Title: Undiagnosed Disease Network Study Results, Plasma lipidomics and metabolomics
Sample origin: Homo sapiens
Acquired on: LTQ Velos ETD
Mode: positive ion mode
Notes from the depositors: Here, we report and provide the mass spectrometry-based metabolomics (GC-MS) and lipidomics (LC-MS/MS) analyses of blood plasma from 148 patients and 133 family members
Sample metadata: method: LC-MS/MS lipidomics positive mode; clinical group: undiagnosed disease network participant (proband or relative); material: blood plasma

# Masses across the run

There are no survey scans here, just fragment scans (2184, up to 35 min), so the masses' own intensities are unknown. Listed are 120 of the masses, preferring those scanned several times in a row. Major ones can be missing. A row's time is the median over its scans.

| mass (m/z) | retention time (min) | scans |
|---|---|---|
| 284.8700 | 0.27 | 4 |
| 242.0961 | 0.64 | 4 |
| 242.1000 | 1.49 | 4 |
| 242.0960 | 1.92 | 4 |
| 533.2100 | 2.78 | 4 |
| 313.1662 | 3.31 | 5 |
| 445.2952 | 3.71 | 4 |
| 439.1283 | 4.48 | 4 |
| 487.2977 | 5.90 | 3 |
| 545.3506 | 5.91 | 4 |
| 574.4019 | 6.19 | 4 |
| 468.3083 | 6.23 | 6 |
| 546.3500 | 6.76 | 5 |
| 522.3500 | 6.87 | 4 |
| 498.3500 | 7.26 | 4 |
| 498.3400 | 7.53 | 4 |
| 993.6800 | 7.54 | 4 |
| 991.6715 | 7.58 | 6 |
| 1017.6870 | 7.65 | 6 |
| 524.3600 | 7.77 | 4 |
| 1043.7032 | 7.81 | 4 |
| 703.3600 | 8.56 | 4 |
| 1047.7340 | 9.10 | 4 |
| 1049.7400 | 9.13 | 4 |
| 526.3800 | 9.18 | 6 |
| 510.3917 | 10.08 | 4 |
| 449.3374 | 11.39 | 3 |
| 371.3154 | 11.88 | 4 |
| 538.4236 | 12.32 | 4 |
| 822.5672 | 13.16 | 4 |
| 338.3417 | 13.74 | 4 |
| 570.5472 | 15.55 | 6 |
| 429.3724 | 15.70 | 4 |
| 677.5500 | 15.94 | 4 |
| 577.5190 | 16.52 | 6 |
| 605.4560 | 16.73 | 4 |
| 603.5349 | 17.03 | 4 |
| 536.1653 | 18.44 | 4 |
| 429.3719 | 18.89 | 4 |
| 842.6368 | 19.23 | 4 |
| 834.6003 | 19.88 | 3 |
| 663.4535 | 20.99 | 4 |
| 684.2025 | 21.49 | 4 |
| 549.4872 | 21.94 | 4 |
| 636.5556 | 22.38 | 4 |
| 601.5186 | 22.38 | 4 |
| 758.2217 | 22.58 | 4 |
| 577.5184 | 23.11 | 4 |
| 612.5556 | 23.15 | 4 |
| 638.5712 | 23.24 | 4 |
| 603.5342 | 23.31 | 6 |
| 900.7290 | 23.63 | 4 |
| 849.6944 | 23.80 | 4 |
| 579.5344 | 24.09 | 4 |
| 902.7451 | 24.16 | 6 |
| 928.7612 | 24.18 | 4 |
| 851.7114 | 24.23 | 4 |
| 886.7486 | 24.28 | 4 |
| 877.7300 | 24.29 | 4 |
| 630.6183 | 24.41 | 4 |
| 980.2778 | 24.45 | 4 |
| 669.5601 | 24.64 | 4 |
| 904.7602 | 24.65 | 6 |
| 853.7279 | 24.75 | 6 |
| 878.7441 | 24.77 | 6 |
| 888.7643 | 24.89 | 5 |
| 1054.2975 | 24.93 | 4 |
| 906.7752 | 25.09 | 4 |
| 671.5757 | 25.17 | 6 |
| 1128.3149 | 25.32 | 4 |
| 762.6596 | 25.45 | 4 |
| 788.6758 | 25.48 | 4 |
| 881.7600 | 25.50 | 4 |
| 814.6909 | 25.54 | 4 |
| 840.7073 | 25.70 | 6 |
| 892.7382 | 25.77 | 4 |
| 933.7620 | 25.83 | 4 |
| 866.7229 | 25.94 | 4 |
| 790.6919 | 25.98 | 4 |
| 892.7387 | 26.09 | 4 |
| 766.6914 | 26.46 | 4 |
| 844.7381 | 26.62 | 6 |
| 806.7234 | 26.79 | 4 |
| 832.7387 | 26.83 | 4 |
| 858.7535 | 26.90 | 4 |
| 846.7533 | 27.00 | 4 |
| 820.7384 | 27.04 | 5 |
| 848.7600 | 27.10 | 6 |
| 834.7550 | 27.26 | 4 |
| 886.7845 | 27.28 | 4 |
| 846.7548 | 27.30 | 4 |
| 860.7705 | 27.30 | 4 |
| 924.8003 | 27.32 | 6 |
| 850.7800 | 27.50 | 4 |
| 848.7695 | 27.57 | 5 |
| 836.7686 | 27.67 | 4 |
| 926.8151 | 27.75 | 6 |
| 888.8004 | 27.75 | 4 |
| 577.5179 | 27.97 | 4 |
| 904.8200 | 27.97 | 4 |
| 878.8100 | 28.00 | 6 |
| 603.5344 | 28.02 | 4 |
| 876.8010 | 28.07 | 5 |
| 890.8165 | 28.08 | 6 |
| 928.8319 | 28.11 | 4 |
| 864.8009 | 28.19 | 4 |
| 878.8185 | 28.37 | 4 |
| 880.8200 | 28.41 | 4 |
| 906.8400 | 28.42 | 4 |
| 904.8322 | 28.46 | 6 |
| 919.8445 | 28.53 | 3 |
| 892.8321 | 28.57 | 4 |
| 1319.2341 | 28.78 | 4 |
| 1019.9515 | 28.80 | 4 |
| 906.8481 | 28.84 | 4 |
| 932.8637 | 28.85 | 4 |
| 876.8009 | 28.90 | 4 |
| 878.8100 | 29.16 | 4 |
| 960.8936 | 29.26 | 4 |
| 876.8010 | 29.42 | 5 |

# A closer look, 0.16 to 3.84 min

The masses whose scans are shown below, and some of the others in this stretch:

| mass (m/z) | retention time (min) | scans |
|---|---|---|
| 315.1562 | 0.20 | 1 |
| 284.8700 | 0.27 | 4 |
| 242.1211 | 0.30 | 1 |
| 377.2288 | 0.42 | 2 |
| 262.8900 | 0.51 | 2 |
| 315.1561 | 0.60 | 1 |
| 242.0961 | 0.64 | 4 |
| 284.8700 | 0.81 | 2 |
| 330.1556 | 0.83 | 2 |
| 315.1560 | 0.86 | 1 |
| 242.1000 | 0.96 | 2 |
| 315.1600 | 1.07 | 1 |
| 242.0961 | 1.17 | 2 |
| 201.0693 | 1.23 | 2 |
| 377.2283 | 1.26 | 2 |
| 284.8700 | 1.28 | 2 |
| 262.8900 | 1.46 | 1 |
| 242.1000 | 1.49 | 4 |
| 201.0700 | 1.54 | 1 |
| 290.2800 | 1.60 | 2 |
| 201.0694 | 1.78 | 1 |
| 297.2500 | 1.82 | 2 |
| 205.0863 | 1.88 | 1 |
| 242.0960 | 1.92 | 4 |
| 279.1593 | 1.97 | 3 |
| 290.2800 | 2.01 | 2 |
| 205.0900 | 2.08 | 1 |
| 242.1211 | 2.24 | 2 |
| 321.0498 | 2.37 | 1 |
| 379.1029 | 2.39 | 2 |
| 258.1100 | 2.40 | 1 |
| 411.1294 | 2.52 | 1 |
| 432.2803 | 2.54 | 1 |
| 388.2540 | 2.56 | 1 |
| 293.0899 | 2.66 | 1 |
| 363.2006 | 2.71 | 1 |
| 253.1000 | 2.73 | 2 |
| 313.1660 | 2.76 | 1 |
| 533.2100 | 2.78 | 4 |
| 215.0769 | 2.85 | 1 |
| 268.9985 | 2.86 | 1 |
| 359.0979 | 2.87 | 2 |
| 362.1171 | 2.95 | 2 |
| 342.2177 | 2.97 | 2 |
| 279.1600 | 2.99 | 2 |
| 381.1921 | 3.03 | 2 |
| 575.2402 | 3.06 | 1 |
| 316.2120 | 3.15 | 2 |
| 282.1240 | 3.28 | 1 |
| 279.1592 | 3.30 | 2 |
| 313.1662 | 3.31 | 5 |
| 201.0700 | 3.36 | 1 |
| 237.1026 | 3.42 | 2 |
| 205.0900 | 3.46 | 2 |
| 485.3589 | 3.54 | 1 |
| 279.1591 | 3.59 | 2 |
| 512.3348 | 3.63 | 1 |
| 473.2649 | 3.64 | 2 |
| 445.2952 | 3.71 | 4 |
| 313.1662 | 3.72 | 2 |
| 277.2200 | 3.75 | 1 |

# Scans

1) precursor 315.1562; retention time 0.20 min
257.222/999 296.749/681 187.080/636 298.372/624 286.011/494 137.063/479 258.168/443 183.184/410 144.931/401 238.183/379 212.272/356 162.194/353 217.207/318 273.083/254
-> Unknown.

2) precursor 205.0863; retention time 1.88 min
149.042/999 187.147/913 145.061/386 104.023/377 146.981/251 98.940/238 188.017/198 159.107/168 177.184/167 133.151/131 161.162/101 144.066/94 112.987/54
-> Not annotated.

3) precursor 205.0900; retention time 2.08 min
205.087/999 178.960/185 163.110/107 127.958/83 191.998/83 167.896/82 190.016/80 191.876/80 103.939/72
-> Likely inorganic or metal-containing ion. A better scan would help confirm this. (p = 0.78)

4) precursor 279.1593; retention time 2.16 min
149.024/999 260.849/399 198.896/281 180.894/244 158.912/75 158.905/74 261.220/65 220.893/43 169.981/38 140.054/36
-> C16H23O4+; most likely C16H22O4 as [M+H]+. No structure assigned. (p = 0.70). Class: Benzene and substituted derivatives.
Ranked candidates for C16H22O4 [M+H]+:
Octyl hydrogen phthalate, CCCCCCCCOC(=O)c1ccccc1C(=O)O (15%)
Diisobutyl phthalate, CC(C)COC(=O)c1ccccc1C(=O)OCC(C)C (3%)
Dibutyl phthalate, CCCCOC(=O)c1ccccc1C(=O)OCCCC (3%)
something else (79%)
Annotated peaks:
149.024 C8H5O3+

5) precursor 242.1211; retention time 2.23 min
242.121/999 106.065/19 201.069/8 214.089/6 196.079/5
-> Best ion formula, uncertain: C12H20NO2S+. (p = 0.59).
Annotated peaks:
106.065 C7H8N+
196.079 C10H14NOS+ (loss of C2H6O)
214.089 C10H16NO2S+ (loss of C2H4)
242.121 C12H20NO2S+ precursor

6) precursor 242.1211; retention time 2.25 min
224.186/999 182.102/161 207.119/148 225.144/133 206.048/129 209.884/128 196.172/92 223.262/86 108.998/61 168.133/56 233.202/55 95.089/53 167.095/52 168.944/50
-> Best ion formula, uncertain: C12H20NO2S+. A better scan would help confirm this. Much of the strong signal is not assigned to this ion.

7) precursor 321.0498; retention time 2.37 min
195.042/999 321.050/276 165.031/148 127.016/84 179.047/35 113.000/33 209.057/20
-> Tentative formulas, best first: C8H19O9P2+ 0.77; C14H15ClNaO5+ 0.14. If right, neutral C8H18O9P2, [M+H]+. If C8H19O9P2+: peaks explained: 195.042 C6H12O5P+, 165.031 C5H10O4P+, 127.016 C2H8O4P+.

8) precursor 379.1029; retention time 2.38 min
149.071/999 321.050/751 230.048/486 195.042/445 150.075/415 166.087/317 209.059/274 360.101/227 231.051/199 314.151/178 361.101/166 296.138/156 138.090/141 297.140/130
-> By mass alone: 166.087 C9H12NO2+. Tentative formulas, best first: C19H15N4O5+ 0.13.

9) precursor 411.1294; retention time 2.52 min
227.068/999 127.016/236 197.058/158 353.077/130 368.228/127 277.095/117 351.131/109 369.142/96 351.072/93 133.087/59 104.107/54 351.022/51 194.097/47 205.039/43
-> By mass alone: 133.087 C6H13O3+, 104.107 C5H14NO+.

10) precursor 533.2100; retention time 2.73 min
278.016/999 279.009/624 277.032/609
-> Tentative formulas, best first: C24H34N2NaO10+ 0.23.

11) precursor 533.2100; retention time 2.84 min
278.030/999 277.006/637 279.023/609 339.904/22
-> Tentative formulas, best first: C24H34N2NaO10+ 0.09.

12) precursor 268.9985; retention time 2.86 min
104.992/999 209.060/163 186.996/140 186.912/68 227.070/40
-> Best ion formula, uncertain: C10H7Cl2N4O+. A better scan would help confirm this. Much of the strong signal is not assigned to this ion.

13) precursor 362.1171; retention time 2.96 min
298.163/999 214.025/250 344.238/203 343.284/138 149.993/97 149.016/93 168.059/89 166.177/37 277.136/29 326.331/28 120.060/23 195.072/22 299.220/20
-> Composition C17H20N3O4S+; not identified further. A better scan would help confirm this. Much of the strong signal is not assigned to this ion.

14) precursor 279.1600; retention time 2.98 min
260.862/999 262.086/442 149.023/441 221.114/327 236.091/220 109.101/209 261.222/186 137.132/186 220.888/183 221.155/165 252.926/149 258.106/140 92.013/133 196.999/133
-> Best ion formula, uncertain: C16H23O4+. A better scan would help confirm this.

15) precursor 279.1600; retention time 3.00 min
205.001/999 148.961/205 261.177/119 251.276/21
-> Best ion formula, uncertain: C16H23O4+. A better scan would help confirm this. Much of the strong signal is not assigned to this ion.

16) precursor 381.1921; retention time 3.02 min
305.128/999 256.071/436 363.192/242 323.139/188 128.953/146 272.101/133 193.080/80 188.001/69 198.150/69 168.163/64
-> Tentative formulas, best first: C21H25N4O3+ 0.43.

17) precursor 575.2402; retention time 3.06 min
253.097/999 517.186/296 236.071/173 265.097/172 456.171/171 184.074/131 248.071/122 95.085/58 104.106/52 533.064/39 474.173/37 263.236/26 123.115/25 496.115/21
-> By mass alone: 104.106 C5H14NO+, 95.085 C7H11+.

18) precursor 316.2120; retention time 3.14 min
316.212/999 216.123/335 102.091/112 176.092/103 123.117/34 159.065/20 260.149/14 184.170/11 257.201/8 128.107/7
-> [M+H]+ of C16H29NO5; best candidate, uncertain: COC(=O)CCC(=O)OCCN1C(C)(C)CC(O)CC1(C)C. (p = 0.64).
Ranked candidates for C16H29NO5 [M+H]+:
COC(=O)CCC(=O)OCCN1C(C)(C)CC(O)CC1(C)C (64%)
C=C(CC(=O)OC)OOCCN1C(C)(C)CC(O)CC1(C)C (6%)
COC(=O)CCC(=O)OCCN1C(C)(C)CCC(O)C1(C)C (3%)
something else (27%)
Annotated peaks:
102.091 C5H12NO+
123.117 C9H15+
159.065 C7H11O4+
176.092 C7H14NO4+
216.123 C10H18NO4+
260.149 C12H22NO5+ (loss of C4H8)
316.212 C16H30NO5+ precursor

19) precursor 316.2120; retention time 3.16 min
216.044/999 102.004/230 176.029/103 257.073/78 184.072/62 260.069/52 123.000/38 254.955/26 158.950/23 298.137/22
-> Composition C16H30NO5+; not identified further. A better scan would help confirm this. Much of the strong signal is not assigned to this ion.

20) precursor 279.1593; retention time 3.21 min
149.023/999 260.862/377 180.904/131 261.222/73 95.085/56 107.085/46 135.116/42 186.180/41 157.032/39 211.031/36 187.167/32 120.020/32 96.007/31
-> C16H23O4+; most likely C16H22O4 as [M+H]+. No structure assigned. (p = 0.85). Class: Benzene and substituted derivatives.
Annotated peaks:
95.085 C7H11+
107.085 C8H11+
135.116 C10H15+
149.023 C8H5O3+

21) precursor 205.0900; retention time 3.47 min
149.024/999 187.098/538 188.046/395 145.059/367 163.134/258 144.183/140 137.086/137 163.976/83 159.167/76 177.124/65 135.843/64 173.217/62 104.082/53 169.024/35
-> By mass alone: 104.082 C3H10N3O+.

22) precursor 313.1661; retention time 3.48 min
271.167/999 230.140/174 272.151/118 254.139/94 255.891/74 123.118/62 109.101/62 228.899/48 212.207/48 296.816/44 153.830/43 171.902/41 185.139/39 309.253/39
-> By mass alone: 123.118 C9H15+, 109.101 C8H13+.

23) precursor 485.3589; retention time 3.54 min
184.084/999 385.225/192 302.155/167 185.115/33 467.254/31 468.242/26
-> C26H49N2O6+; most likely C26H48N2O6 as [M+H]+. No structure assigned. A better scan would help confirm this. (p = 0.83).
Ranked candidates for C26H48N2O6 [M+H]+:
CC1(C)CC(OC(=O)CCC(=O)OC2CC(C)(C)N(CCO)C(C)(C)C2)CC(C)(C)N1CCO (40%)
CCON1C(C)(C)CC(OC(=O)CCC(=O)OC2CC(C)(C)N(OCC)C(C)(C)C2)CC1(C)C (4%)
something else (56%)
Annotated peaks:
184.084 C8H12N2O3+•

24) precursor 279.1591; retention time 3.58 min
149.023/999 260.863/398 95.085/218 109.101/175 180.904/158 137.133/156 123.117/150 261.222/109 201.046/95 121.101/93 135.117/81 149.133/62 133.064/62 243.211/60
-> C16H23O4+; most likely C16H22O4 as [M+H]+. No structure assigned. (p = 0.83). Class: Benzene and substituted derivatives. A better scan would help confirm this.
Ranked candidates for C16H22O4 [M+H]+:
Dibutyl phthalate, CCCCOC(=O)c1ccccc1C(=O)OCCCC (10%)
Diisobutyl phthalate, CC(C)COC(=O)c1ccccc1C(=O)OCC(C)C (3%)
something else (87%)
Annotated peaks:
95.085 C7H11+
109.101 C8H13+
121.101 C9H13+
123.117 C9H15+
133.064 C9H9O+
135.117 C10H15+
137.133 C10H17+
149.023 C8H5O3+
149.133 C11H17+

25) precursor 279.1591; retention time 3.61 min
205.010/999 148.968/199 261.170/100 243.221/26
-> Composition C16H23O4+; not identified further. A better scan would help confirm this. Much of the strong signal is not assigned to this ion.

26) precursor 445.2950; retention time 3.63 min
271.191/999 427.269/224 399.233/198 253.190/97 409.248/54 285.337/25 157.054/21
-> C27H41O5+; most likely C27H40O5 as [M+H]+. No structure assigned. (p = 0.91). Class: Steroids and steroid derivatives. A better scan would help confirm this.
Annotated peaks:
271.191 C15H27O4+

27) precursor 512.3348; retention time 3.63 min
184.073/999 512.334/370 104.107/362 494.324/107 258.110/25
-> Tentatively the lipid LPC 16:0;O (C24H50NO8P, [M+H]+). (p = 0.99).
Annotated peaks:
104.107 C5H14NO+
184.073 C5H15NO4P+
494.324 C24H49NO7P+ (loss of H2O)
512.334 C24H51NO8P+ precursor

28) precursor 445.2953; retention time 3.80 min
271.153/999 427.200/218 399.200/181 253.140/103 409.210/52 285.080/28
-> Composition C27H41O5+; not identified further. A better scan would help confirm this.

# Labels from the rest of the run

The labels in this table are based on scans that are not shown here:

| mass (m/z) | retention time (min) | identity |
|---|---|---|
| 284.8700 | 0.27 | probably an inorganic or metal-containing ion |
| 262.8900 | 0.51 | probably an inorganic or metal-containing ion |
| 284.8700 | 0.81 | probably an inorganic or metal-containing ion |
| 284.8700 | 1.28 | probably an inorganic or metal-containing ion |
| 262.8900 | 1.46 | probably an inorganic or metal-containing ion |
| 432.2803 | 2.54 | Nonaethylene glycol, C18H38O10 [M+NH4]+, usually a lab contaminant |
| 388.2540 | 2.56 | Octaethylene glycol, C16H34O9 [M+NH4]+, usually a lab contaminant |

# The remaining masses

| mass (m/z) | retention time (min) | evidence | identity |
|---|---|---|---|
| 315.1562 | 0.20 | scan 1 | no label |
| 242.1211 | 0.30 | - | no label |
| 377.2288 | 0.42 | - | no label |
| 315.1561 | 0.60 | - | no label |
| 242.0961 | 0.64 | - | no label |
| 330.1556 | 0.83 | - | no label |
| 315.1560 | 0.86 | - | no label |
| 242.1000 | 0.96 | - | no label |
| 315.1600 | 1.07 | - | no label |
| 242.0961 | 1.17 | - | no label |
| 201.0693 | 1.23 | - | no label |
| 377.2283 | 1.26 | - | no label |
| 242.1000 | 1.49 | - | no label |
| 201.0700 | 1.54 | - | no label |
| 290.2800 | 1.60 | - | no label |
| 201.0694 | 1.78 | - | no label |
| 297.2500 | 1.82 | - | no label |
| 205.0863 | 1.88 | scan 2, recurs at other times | no label (perhaps background, or a peak's tail) |
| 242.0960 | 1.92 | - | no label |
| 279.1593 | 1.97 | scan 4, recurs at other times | probably C16H22O4 [M+H]+ (perhaps background, or a peak's tail) |
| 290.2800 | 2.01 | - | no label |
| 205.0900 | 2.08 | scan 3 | probably an inorganic or metal-containing ion |
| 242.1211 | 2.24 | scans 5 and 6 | tentatively C12H20NO2S+ |
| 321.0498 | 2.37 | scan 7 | no label |
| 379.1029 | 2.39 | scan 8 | no label |
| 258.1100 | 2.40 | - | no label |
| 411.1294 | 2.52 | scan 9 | no label |
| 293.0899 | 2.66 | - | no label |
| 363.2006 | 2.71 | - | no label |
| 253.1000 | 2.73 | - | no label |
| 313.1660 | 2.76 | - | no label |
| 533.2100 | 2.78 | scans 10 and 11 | no label |
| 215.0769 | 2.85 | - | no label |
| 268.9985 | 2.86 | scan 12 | tentatively C10H7Cl2N4O+ (the spectrum may be mixed) |
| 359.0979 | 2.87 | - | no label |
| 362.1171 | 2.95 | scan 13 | probably C17H20N3O4S+ (the spectrum may be mixed) |
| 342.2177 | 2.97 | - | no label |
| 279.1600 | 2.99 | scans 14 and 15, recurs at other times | tentatively C16H23O4+ (perhaps background, or a peak's tail) |
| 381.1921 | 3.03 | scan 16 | no label |
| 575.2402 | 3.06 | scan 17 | no label |
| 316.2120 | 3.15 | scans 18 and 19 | tentatively COC(=O)CCC(=O)OCCN1C(C)(C)CC(O)CC1(C)C, C16H29NO5 [M+H]+, usually a lab contaminant |
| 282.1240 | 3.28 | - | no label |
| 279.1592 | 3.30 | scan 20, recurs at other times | probably C16H22O4 [M+H]+ (perhaps background, or a peak's tail) |
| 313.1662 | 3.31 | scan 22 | no label |
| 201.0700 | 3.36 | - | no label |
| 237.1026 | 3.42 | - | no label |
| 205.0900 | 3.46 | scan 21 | no label |
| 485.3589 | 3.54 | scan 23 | probably C26H48N2O6 [M+H]+ |
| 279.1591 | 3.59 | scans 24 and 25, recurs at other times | probably C16H22O4 [M+H]+ (perhaps background, or a peak's tail) |
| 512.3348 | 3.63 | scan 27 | tentatively LPC 16:0;O, C24H50NO8P [M+H]+ |
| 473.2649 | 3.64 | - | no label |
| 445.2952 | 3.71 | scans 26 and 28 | probably C27H40O5 [M+H]+ |
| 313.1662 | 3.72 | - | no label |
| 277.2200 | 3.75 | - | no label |